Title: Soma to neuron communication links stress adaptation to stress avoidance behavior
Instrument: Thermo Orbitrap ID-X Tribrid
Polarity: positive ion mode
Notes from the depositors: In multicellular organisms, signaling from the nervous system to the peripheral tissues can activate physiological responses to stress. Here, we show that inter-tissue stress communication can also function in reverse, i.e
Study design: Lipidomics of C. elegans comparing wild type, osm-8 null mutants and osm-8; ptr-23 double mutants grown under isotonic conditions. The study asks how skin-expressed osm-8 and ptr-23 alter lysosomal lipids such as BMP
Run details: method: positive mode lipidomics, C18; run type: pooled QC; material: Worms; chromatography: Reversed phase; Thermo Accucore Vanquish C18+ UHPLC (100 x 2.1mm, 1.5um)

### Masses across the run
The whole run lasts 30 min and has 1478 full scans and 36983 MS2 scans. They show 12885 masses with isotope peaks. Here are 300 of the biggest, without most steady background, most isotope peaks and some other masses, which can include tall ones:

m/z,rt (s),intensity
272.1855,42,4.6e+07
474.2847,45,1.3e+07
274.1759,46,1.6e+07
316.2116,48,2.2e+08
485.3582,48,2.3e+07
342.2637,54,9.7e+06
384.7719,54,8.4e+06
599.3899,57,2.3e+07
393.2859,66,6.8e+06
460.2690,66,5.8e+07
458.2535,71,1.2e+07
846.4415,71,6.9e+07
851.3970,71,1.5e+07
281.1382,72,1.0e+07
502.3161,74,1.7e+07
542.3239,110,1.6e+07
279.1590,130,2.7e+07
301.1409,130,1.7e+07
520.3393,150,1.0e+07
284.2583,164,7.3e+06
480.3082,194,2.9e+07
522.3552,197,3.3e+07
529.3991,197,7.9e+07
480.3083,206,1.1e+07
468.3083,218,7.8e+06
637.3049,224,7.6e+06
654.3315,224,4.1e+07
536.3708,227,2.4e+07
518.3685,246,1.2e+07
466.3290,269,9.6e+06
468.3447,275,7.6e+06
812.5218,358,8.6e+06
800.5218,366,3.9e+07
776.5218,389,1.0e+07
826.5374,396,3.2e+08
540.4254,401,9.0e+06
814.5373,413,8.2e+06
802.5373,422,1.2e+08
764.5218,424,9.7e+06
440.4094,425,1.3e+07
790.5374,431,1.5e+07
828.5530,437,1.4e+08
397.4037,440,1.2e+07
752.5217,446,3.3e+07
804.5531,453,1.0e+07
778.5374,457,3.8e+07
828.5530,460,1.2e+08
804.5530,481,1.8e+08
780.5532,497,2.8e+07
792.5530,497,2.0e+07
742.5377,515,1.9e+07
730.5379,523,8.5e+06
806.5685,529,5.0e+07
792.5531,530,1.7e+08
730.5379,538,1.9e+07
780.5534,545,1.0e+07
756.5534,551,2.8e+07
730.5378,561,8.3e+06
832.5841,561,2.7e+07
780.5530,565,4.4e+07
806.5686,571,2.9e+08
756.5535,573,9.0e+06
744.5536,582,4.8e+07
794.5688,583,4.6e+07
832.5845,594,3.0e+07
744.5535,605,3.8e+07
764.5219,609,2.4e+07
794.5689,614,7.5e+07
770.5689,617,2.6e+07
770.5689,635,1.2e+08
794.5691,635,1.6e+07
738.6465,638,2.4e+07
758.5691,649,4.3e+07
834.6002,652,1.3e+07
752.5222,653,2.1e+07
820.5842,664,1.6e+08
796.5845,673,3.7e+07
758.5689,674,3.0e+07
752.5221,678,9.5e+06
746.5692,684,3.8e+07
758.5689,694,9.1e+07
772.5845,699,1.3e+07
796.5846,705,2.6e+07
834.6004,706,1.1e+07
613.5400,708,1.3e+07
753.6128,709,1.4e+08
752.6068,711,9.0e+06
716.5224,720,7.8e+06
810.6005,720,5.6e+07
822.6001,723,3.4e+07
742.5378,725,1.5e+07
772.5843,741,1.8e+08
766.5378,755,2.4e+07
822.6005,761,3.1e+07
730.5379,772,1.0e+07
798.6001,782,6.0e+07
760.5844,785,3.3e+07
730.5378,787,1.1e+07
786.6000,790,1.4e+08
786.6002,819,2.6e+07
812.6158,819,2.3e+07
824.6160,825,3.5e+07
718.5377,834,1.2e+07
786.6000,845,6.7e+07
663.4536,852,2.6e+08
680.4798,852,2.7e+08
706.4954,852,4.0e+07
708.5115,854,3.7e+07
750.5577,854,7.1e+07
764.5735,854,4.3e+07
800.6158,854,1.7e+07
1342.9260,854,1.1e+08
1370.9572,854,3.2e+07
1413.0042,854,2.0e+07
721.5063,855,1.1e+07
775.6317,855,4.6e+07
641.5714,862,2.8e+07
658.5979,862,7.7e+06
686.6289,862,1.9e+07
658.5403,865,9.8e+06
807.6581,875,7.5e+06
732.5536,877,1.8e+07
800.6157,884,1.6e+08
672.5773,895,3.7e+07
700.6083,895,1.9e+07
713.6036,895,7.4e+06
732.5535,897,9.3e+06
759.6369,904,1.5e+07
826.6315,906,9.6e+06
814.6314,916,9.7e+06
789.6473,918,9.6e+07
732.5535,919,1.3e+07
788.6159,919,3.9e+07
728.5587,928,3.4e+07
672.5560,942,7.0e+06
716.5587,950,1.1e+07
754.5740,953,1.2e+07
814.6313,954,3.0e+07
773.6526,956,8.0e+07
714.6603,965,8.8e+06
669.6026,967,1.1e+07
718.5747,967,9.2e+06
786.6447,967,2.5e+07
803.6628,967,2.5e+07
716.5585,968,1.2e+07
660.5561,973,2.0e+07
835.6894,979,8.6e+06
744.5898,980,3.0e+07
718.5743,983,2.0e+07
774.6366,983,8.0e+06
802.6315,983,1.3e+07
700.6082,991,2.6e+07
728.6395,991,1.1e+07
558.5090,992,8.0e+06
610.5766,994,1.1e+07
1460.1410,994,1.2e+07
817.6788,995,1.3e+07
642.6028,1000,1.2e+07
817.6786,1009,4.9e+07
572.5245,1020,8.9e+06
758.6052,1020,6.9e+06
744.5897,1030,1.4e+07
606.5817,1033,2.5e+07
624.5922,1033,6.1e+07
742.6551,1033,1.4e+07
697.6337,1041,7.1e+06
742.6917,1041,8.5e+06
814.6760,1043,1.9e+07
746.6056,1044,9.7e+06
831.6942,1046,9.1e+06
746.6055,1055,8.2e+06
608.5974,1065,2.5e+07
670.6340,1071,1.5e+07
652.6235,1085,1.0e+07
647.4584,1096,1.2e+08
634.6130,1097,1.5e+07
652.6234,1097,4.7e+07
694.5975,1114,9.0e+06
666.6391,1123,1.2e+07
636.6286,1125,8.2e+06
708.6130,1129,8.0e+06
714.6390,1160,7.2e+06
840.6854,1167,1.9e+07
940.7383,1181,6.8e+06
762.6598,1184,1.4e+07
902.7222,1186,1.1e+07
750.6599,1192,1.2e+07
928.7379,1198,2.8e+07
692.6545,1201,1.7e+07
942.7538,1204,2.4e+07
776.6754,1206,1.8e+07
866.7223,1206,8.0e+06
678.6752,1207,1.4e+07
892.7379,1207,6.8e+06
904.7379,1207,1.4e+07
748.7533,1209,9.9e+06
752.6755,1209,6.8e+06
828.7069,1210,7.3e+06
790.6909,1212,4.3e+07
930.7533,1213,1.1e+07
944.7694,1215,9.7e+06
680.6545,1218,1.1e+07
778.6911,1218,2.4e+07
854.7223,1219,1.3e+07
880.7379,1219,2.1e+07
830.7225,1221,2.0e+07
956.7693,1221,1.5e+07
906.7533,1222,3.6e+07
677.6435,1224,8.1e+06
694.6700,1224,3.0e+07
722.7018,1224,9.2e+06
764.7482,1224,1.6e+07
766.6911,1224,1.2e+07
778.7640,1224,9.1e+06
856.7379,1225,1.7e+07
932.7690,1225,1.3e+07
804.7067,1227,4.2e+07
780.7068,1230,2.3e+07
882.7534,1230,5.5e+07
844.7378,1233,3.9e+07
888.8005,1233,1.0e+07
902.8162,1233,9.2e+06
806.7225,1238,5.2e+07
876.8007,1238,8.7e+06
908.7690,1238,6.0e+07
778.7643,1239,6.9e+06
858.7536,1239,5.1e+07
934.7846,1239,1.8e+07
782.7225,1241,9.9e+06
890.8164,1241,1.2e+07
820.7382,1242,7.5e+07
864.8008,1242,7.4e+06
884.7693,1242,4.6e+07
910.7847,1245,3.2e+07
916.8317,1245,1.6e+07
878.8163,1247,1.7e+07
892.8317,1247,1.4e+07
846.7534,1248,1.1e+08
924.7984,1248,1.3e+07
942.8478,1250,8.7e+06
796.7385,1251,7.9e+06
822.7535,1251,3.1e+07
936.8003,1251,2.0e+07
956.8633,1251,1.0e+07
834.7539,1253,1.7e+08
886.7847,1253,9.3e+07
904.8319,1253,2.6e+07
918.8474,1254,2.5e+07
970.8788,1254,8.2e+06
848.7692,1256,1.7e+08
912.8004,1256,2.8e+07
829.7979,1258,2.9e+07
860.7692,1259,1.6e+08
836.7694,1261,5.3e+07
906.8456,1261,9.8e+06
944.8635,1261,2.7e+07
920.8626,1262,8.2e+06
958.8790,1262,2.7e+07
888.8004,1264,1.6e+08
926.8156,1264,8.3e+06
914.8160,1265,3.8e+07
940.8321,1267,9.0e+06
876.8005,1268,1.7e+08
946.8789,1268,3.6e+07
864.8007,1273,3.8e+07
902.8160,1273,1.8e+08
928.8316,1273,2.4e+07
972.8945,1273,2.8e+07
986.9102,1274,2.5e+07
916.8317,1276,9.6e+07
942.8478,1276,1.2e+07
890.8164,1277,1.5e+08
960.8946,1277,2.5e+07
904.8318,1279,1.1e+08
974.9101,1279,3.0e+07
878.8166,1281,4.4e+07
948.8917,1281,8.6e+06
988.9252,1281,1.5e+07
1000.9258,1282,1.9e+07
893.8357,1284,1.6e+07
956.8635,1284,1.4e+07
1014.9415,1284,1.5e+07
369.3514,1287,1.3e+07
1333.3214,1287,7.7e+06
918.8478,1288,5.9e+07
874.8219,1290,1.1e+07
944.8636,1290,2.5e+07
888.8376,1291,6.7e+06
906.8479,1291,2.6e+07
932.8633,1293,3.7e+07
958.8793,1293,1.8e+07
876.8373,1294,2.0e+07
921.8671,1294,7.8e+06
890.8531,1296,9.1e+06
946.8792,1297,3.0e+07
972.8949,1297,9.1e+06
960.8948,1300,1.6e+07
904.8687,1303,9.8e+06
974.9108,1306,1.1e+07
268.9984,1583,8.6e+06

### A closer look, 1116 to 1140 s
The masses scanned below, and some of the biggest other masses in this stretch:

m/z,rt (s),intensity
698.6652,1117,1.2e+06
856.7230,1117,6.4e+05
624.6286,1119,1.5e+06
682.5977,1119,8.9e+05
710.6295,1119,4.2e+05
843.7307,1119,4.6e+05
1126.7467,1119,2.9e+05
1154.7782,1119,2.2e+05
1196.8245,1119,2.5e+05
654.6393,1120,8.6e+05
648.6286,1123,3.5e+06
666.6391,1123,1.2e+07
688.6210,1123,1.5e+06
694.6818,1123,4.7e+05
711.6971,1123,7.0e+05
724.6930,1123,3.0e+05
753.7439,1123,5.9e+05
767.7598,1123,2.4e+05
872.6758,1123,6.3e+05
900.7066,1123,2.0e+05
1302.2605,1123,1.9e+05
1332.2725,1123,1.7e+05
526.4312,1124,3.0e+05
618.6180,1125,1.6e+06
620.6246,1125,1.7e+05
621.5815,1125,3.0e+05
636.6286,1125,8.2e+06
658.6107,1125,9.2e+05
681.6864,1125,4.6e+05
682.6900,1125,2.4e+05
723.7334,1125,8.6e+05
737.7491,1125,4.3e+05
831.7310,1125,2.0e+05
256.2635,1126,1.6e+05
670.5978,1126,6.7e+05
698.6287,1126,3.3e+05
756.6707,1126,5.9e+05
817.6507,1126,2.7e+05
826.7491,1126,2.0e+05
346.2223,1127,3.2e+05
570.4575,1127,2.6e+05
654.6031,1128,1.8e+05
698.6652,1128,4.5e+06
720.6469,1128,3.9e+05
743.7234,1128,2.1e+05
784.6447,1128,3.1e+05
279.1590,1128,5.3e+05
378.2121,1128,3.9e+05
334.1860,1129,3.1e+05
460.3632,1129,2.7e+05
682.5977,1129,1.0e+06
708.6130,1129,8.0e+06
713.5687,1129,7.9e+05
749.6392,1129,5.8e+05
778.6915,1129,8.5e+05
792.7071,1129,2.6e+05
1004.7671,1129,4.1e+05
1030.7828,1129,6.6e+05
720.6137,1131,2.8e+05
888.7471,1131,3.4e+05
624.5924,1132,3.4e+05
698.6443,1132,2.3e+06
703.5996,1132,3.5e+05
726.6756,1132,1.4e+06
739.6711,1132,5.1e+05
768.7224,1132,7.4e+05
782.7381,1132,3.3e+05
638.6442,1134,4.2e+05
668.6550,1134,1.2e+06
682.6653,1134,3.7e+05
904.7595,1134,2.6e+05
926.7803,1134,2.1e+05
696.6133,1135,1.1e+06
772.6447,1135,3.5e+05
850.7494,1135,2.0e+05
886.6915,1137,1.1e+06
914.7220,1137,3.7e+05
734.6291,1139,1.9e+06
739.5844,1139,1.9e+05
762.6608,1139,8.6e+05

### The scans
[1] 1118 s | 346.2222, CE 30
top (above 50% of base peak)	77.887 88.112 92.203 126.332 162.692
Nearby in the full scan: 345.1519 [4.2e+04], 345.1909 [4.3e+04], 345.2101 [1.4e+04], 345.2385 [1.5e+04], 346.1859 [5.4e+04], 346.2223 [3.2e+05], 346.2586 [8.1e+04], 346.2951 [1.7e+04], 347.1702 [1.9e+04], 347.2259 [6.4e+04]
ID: Best ion formula, uncertain: C17H32NO6+. This scan alone may not settle the call. Much of the strong signal is not assigned to this ion.

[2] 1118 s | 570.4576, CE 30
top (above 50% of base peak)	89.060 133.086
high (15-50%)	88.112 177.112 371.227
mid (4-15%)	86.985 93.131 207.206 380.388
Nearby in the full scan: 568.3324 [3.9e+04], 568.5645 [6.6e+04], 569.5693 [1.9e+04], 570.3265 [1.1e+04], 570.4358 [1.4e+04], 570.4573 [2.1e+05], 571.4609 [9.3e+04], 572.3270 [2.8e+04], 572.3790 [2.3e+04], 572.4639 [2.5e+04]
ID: Composition C29H64NO9+; not identified further. Confidence 0.97. Likely class: Organooxygen compounds.
Peaks:
- m/z 89.060 C4H9O2+
- m/z 133.086 C6H13O3+
- m/z 177.112 C8H17O4+
- m/z 371.227 C16H35O9+

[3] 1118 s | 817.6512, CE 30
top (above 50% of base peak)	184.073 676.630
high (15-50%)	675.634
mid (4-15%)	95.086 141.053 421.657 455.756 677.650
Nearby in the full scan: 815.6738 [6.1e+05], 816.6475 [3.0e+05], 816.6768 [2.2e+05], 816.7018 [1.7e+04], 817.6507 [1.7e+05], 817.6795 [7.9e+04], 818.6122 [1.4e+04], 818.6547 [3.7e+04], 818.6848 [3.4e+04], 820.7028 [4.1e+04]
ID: Best ion formula, uncertain: C46H91NO8P+. The selected precursor is its M+1 isotope peak.

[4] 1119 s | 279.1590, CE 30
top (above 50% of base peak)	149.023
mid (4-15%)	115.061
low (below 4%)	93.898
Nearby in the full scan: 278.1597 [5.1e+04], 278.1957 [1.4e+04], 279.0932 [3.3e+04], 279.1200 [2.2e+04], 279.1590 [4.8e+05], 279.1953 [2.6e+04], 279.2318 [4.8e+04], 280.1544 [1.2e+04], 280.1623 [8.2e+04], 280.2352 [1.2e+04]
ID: Composition C16H23O4+; not identified further. Confidence 0.91. Likely class: Benzene and substituted derivatives.
Candidates for C16H22O4 [M+H]+, with the chance of each:
- Dibutyl phthalate, CCCCOC(=O)c1ccccc1C(=O)OCCCC 0.26
- Diisobutyl phthalate, CC(C)COC(=O)c1ccccc1C(=O)OCC(C)C 0.05
- Octyl hydrogen phthalate, CCCCCCCCOC(=O)c1ccccc1C(=O)O 0.04
- other 0.65
Peaks:
- m/z 149.023 C8H5O3+

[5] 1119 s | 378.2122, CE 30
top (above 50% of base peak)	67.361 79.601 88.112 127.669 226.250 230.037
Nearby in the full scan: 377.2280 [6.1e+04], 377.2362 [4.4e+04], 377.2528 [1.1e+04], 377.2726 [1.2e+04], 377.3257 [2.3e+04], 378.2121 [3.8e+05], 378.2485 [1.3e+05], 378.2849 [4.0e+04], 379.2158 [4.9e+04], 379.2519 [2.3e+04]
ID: Best ion formula, uncertain: C17H32NO8+. This scan alone may not settle the call. Much of the strong signal is not assigned to this ion.

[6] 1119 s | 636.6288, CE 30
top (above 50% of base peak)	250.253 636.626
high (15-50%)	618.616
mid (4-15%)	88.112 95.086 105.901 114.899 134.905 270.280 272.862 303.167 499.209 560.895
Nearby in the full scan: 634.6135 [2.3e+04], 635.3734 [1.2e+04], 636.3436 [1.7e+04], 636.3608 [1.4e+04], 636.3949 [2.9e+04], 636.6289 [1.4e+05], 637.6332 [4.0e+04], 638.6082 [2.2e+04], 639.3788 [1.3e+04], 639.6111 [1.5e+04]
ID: Likely formula C41H81NO3 ([M+H]+, ion C41H82NO3+). Confidence 0.92. Likely class: Sphingolipids.
Peaks:
- m/z 88.112 C5H14N+
- m/z 95.086 C7H11+
- m/z 250.253 C17H32N+
- m/z 270.280 C17H36NO+
- m/z 618.616 C41H80NO2+ (loss of H2O)
- m/z 636.626 C41H82NO3+ (precursor)

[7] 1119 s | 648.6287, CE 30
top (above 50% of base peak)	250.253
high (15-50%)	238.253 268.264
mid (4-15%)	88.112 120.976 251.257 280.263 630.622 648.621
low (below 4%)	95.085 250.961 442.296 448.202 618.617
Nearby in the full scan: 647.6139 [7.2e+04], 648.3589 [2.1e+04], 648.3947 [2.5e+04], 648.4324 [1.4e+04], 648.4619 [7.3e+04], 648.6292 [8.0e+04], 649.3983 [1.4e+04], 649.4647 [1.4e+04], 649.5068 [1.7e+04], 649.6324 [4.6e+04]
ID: Likely formula C42H81NO3 ([M+H]+, ion C42H82NO3+). Confidence 0.98. Likely class: Sphingolipids.
Peaks:
- m/z 88.112 C5H14N+
- m/z 238.253 C16H32N+
- m/z 250.253 C17H32N+
- m/z 268.264 C17H34NO+
- m/z 280.263 C18H34NO+
- m/z 648.621 C42H82NO3+ (precursor)

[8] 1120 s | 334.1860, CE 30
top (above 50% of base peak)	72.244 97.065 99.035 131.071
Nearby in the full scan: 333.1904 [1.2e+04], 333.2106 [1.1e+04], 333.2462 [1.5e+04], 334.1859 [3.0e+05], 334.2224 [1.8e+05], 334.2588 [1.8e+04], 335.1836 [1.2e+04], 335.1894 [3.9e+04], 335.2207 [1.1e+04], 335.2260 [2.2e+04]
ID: Best ion formula, uncertain: C15H28NO7+. This scan alone may not settle the call. Confidence 0.89.
Peaks:
- m/z 97.065 C6H9O+
- m/z 131.071 C6H11O3+

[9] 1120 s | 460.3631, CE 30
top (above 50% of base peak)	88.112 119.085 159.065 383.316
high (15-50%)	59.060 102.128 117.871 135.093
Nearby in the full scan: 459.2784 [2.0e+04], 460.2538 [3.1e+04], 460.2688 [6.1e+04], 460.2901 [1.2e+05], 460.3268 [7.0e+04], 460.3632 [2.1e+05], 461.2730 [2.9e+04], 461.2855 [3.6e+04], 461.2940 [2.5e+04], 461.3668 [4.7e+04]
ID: Composition C25H50NO6+; not identified further. Confidence 0.96.
Peaks:
- m/z 119.085 C9H11+
- m/z 159.065 C7H11O4+

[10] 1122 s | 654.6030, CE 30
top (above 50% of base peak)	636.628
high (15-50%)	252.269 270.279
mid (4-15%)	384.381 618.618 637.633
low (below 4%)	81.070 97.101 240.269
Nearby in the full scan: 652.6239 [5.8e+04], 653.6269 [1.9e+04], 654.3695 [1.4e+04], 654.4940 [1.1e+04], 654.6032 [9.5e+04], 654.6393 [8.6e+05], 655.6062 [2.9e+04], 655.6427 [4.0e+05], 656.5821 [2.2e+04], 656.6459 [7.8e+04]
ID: Composition C40H80NO5+; not identified further. Much of the strong signal is not assigned to this ion. The spectrum may be mixed.

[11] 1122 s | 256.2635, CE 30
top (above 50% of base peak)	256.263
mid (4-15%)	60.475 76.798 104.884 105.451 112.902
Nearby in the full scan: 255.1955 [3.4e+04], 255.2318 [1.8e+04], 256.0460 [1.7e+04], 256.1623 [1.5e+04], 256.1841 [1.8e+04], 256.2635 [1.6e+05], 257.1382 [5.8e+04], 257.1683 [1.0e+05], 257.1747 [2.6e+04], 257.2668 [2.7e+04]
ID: Best ion formula, uncertain: C16H34NO+. May be an in-source fragment.

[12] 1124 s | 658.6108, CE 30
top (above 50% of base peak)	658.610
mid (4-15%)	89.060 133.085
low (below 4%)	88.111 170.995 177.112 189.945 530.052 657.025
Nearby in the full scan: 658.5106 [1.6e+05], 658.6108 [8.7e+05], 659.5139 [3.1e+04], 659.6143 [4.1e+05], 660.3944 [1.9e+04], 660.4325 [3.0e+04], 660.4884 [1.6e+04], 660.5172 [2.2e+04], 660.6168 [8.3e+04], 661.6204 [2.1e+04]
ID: Comes out with scan 6, and the two masses fit one molecule, C41H81NO3, as [M+H]+ there and [M+Na]+ here. A weak lead: Cer 41:1;O2, C41H81NO3, [M+Na]+. Confidence 0.57.
Peaks:
- m/z 88.111 C5H14N+
- m/z 658.610 C41H81NNaO3+ (precursor)

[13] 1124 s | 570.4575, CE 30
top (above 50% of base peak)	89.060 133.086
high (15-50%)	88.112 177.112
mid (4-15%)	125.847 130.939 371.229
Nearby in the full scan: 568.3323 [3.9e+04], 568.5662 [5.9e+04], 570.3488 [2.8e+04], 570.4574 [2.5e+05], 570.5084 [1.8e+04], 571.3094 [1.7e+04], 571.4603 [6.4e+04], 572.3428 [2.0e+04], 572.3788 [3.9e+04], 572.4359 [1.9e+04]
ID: Likely formula C29H60O9 ([M+NH4]+, ion C29H64NO9+). Confidence 0.94. Likely class: Organooxygen compounds.
Candidates for C29H60O9 [M+NH4]+, with the chance of each:
- CCCCCCCCCCCC(C)OCCOCCOCCOCCOCCOCCOCCOCCO 0.26
- CCCCCCCCCCCCCOCCOCCOCCOCCOCCOCCOCCOCCO 0.14
- CCCCCCCCCCC(CC)OCCOCCOCCOCCOCCOCCOCCOCCO (in silico) 0.04
- CCCCCCC(CCCCCC)OCCOCCOCCOCCOCCOCCOCCOCCO (in silico) 0.03
- other 0.53
Peaks:
- m/z 89.060 C4H9O2+
- m/z 133.086 C6H13O3+
- m/z 177.112 C8H17O4+

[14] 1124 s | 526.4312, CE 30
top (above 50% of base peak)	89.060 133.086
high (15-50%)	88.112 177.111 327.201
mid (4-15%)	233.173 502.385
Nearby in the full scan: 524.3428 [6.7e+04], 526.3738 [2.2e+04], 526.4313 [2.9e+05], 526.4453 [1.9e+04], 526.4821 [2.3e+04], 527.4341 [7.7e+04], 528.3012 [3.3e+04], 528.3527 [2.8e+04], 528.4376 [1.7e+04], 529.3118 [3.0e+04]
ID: Composition C27H60NO8+; not identified further. Confidence 0.99. Likely class: Organooxygen compounds.
Peaks:
- m/z 327.201 C14H31O8+

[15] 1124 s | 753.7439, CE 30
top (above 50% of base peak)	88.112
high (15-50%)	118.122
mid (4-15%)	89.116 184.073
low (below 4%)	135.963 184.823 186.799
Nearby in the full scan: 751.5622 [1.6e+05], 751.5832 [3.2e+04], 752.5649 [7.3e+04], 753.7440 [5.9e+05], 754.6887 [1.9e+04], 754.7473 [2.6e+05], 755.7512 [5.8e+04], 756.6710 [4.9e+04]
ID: Low-mass fragments fit 118.122 C6H16NO+, 88.112 C5H14N+. Formula candidates: C47H97N2O4+, score 0.42. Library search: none.

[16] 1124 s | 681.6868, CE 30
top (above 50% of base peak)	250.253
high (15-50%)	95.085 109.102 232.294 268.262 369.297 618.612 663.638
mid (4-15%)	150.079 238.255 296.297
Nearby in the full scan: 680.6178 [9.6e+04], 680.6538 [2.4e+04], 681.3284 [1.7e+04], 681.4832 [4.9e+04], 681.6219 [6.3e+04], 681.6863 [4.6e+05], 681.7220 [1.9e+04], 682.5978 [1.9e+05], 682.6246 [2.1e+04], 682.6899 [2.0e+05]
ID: A weak lead: Cer 43:1;O2, C43H85NO3, [M+NH4]+. Confidence 0.63.
Peaks:
- m/z 95.085 C7H11+
- m/z 109.102 C8H13+
- m/z 250.253 C17H32N+
- m/z 268.262 C17H34NO+

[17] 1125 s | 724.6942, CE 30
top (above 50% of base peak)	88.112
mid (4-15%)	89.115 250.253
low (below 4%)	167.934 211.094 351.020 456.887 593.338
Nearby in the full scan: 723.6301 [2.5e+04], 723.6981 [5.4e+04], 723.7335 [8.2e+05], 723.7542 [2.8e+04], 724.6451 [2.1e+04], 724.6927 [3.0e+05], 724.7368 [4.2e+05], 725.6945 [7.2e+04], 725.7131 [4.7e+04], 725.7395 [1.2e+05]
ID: Low-mass fragments fit 88.112 C5H14N+. Formula candidates: C49H90NO2+, score 0.55. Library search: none. The spectrum may be mixed.

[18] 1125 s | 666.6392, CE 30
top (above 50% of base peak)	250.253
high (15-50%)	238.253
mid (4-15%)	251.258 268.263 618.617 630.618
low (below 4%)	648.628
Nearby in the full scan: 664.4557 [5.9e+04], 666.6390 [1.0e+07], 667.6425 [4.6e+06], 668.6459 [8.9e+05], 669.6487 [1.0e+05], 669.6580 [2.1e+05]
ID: Likely the lipid Cer 42:1;O3 (C42H83NO4, [M+H]+). Confidence 0.88.
Peaks:
- m/z 238.253 C16H32N+
- m/z 250.253 C17H32N+
- m/z 268.263 C17H34NO+
- m/z 618.617 C41H80NO2+ (loss of CH4O2)
- m/z 630.618 C42H80NO2+ (loss of 2 H2O)

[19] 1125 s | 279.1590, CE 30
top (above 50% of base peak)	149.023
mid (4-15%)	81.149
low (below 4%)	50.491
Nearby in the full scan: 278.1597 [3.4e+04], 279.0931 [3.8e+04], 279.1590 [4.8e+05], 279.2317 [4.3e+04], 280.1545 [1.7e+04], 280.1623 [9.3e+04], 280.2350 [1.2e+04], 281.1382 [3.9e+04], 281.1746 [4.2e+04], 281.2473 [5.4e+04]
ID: Composition C16H23O4+; not identified further. Confidence 0.98. Likely class: Benzene and substituted derivatives. This scan alone may not settle the call.
Candidates for C16H22O4 [M+H]+, with the chance of each:
- Dibutyl phthalate, CCCCOC(=O)c1ccccc1C(=O)OCCCC 0.29
- Diisobutyl phthalate, CC(C)COC(=O)c1ccccc1C(=O)OCC(C)C 0.07
- Octyl hydrogen phthalate, CCCCCCCCOC(=O)c1ccccc1C(=O)O 0.06
- other 0.58
Peaks:
- m/z 149.023 C8H5O3+

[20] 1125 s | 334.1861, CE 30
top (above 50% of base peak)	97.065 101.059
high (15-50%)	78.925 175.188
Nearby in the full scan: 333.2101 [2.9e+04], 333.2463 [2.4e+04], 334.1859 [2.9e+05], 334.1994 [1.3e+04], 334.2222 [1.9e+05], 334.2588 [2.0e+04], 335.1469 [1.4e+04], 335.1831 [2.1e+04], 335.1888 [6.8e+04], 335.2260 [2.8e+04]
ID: Composition C15H28NO7+; not identified further. This scan alone may not settle the call. Confidence 0.91.
Peaks:
- m/z 97.065 C6H9O+
- m/z 101.059 C5H9O2+

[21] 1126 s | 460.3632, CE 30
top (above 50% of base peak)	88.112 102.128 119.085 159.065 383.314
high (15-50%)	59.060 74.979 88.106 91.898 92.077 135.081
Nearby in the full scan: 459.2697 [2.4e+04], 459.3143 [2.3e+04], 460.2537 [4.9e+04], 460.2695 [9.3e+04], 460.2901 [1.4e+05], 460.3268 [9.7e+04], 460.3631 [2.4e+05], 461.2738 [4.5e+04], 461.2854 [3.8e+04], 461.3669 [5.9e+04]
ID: Composition C25H50NO6+; not identified further. Confidence 0.96.
Peaks:
- m/z 119.085 C9H11+
- m/z 135.081 C9H11O+
- m/z 159.065 C7H11O4+
- m/z 383.314 C23H43O4+ (loss of C2H7NO2)

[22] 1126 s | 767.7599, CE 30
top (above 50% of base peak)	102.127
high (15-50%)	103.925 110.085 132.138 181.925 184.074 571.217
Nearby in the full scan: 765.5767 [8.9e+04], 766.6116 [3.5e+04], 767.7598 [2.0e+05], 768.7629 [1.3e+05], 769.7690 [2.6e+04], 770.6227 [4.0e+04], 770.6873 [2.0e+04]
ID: Low-mass fragments fit 132.138 C7H18NO+, 102.127 C6H16N+. No formula scored well. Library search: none.

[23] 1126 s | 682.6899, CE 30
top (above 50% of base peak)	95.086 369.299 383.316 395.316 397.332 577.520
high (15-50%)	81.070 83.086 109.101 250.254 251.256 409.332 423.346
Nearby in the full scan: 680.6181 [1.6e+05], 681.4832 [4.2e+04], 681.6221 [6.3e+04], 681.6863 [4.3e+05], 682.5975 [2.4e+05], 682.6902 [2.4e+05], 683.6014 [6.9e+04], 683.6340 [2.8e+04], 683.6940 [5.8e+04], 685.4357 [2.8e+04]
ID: Composition C43H89N2O3+; not identified further. The selected precursor is its M+1 isotope peak. The spectrum may be mixed.

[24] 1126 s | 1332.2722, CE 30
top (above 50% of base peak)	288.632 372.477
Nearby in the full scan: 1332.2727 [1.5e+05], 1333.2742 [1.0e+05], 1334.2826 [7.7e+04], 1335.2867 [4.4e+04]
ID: Best ion formula, uncertain: C84H167N2O8+. Another ion of the same compound would help confirm this. Much of the strong signal is not assigned to this ion.

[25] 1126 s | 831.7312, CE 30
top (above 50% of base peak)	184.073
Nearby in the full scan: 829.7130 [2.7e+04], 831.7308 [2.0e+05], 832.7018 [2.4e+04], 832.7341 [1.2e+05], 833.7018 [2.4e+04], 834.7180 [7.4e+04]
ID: Likely the lipid SM 43:0;O2 (C48H99N2O6P, [M+H]+). Confidence 0.72.
Peaks:
- m/z 184.073 C5H15NO4P+

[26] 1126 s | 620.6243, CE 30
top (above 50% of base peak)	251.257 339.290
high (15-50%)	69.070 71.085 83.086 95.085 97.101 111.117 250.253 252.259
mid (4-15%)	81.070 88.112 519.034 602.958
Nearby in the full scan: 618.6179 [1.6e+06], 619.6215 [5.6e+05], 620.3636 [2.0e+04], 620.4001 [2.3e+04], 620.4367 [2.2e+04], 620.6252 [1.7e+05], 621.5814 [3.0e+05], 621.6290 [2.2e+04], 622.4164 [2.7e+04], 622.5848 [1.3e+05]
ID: Best ion formula, uncertain: C41H80NO2+. The selected precursor is its M+2 isotope peak.

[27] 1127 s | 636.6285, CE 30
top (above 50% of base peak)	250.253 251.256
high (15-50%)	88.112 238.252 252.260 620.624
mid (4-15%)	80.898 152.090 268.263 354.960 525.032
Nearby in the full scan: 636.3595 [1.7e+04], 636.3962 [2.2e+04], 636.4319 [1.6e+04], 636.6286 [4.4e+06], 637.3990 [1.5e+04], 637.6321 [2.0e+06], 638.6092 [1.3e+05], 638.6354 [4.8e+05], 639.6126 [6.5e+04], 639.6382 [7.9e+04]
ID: Comes out with scan 12, and together they fit one molecule, C41H81NO3, as [M+Na]+ there and [M+H]+ here. That would make the ion C41H82NO3+.
Peaks:
- m/z 88.112 C5H14N+
- m/z 238.252 C16H32N+
- m/z 250.253 C17H32N+
- m/z 268.263 C17H34NO+

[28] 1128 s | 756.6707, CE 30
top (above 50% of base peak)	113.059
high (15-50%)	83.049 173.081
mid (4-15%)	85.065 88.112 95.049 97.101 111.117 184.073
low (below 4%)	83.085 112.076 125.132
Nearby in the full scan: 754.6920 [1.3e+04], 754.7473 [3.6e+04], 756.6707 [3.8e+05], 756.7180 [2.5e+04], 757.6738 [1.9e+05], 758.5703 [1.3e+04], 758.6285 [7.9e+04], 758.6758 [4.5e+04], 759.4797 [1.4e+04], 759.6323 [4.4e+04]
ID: Best ion formula, uncertain: C45H90NO7+. Confidence 0.71.
Peaks:
- m/z 83.049 C5H7O+
- m/z 85.065 C5H9O+
- m/z 95.049 C6H7O+
- m/z 97.101 C7H13+
- m/z 111.117 C8H15+
- m/z 113.059 C6H9O2+
- m/z 173.081 C8H13O4+

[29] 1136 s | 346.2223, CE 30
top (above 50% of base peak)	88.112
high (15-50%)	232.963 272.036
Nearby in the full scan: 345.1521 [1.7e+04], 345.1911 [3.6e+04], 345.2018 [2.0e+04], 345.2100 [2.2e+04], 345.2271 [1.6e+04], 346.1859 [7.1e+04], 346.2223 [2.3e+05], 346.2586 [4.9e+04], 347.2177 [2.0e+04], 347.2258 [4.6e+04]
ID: Best ion formula, uncertain: C17H32NO6+. This scan alone may not settle the call. Confidence 0.88.
Candidates for C17H28O6 [M+NH4]+, with the chance of each:
- CCCCCCCCCCC(C(=O)O)C1(C(=O)O)CCC(=O)O1 0.21
- other 0.79
Peaks:
- m/z 88.112 C5H14N+

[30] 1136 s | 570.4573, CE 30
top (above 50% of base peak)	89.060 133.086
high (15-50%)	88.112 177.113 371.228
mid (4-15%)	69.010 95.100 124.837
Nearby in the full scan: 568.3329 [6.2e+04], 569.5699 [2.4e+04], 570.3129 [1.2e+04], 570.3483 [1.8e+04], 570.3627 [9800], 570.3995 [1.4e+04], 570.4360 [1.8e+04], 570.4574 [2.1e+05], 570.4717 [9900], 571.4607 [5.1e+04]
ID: Composition C29H64NO9+; not identified further. Confidence 0.97. Likely class: Organooxygen compounds.
Peaks:
- m/z 89.060 C4H9O2+
- m/z 133.086 C6H13O3+
- m/z 177.113 C8H17O4+

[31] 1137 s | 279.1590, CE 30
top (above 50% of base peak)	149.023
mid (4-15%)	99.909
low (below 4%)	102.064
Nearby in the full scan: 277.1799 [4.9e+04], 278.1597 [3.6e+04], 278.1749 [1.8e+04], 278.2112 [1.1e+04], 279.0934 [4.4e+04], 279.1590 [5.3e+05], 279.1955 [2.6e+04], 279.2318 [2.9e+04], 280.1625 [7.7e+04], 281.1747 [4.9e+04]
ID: Composition C16H23O4+; not identified further. Confidence 0.96. Likely class: Benzene and substituted derivatives.
Candidates for C16H22O4 [M+H]+, with the chance of each:
- Dibutyl phthalate, CCCCOC(=O)c1ccccc1C(=O)OCCCC 0.26
- Octyl hydrogen phthalate, CCCCCCCCOC(=O)c1ccccc1C(=O)O 0.05
- Diisobutyl phthalate, CC(C)COC(=O)c1ccccc1C(=O)OCC(C)C 0.04
- other 0.65
Peaks:
- m/z 149.023 C8H5O3+

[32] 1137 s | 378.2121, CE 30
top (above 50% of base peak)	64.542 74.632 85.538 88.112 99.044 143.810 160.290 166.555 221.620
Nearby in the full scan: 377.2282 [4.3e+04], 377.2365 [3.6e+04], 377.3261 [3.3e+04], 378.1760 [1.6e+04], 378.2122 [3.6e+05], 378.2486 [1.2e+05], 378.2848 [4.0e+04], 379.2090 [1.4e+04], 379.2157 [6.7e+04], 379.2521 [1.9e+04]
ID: Best ion formula, uncertain: C17H32NO8+. This scan alone may not settle the call. Much of the strong signal is not assigned to this ion.

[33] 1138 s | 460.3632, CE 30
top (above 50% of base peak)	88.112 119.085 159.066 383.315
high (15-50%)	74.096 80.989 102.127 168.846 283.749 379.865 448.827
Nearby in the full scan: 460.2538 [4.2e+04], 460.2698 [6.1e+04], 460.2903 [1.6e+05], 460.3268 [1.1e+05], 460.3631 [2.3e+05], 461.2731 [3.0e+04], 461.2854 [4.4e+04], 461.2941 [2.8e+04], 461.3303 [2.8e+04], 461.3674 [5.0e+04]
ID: Composition C25H50NO6+; not identified further. Confidence 0.96.
Peaks:
- m/z 119.085 C9H11+
- m/z 159.066 C7H11O4+
- m/z 383.315 C23H43O4+ (loss of C2H7NO2)

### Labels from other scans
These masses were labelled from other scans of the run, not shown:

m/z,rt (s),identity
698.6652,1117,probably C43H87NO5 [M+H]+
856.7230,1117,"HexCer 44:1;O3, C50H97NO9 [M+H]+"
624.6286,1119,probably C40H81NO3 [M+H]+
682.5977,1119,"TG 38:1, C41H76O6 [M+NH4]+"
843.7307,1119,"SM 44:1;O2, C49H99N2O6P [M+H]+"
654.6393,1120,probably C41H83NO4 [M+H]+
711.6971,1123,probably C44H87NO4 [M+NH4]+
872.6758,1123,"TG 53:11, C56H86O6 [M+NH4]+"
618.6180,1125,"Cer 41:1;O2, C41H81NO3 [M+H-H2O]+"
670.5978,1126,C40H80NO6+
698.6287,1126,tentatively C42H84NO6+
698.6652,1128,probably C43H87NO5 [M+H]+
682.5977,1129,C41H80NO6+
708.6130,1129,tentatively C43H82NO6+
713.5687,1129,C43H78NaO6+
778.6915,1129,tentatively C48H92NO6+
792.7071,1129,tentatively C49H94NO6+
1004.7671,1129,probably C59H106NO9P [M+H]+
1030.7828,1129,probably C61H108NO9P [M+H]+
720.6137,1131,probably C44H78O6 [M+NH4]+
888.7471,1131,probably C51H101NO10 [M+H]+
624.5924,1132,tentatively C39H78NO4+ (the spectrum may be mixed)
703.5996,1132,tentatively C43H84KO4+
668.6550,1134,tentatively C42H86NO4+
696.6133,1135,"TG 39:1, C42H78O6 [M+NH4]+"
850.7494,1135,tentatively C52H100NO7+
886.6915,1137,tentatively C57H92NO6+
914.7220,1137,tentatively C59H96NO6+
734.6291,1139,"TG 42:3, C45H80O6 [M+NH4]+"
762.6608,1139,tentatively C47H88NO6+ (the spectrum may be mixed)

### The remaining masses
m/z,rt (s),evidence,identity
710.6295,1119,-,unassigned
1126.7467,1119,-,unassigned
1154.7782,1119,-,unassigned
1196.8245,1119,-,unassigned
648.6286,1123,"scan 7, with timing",probably [M+H-H2O]+ of the molecule that gives 666.6391 (likely Cer 42:1;O3)
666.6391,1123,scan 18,"likely Cer 42:1;O3, C42H83NO4 [M+H]+"
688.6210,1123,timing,probably [M+Na]+ of the molecule that gives 666.6391 (likely Cer 42:1;O3)
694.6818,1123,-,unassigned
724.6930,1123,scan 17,unassigned
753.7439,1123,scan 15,unassigned
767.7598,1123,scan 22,unassigned
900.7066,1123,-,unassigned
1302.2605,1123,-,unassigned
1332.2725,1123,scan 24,tentatively C84H167N2O8+ (the spectrum may be mixed)
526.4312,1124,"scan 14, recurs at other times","C27H60NO8+ (perhaps background, or a peak's tail)"
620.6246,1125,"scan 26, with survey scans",probably an isotope peak of 618.6180
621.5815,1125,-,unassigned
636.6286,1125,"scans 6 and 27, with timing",probably [M+H]+ of the molecule that gives 658.6107 (tentatively Cer 41:1;O2)
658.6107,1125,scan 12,"tentatively Cer 41:1;O2, C41H81NO3 [M+Na]+"
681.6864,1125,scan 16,"tentatively Cer 43:1;O2, C43H85NO3 [M+NH4]+"
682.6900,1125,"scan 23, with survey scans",probably an isotope peak of 681.6864
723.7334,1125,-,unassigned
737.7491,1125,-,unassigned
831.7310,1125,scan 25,"likely SM 43:0;O2, C48H99N2O6P [M+H]+"
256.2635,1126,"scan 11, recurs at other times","tentatively C16H34NO+ (perhaps background, or a peak's tail)"
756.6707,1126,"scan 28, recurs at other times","tentatively C45H90NO7+ (perhaps background, or a peak's tail)"
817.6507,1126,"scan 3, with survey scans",probably an isotope peak of 816.6473
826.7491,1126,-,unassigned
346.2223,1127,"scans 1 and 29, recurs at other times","tentatively C17H32NO6+ (the spectrum may be mixed) (perhaps background, or a peak's tail)"
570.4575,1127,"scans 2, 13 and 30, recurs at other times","probably C29H60O9 [M+NH4]+ (perhaps background, or a peak's tail)"
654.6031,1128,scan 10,probably C40H80NO5+ (the spectrum may be mixed)
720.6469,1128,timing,probably [M+Na]+ of the molecule that gives 698.6652 (C43H87NO5)
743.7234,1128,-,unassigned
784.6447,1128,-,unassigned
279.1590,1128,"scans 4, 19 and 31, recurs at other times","C16H23O4+ (perhaps background, or a peak's tail)"
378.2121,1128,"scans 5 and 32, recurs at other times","tentatively C17H32NO8+ (the spectrum may be mixed) (perhaps background, or a peak's tail)"
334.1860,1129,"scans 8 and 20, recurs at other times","tentatively C15H28NO7+ (perhaps background, or a peak's tail)"
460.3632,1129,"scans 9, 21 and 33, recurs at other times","C25H50NO6+ (perhaps background, or a peak's tail)"
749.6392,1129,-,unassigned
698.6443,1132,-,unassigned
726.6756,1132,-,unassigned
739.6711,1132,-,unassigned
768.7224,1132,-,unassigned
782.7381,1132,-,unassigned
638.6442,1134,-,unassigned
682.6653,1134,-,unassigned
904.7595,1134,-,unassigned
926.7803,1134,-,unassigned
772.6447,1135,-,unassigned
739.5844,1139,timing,probably [M+Na]+ of the molecule that gives 734.6291 (TG 42:3)

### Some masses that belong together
- At 1123 s, 3 masses probably come from one molecule, likely Cer 42:1;O3 (C42H83NO4): 666.6391 [M+H]+, 688.6210 [M+Na]+ and 648.6286 [M+H-H2O]+.
- At 1125 s, 2 masses probably come from one molecule, tentatively Cer 41:1;O2 (C41H81NO3): 658.6107 [M+Na]+ and 636.6286 [M+H]+.
- At 1128 s, 2 masses probably come from one molecule, C43H87NO5: 698.6652 [M+H]+ and 720.6469 [M+Na]+.
- At 1139 s, 2 masses probably come from one molecule, TG 42:3 (C45H80O6): 734.6291 [M+NH4]+ and 739.5844 [M+Na]+.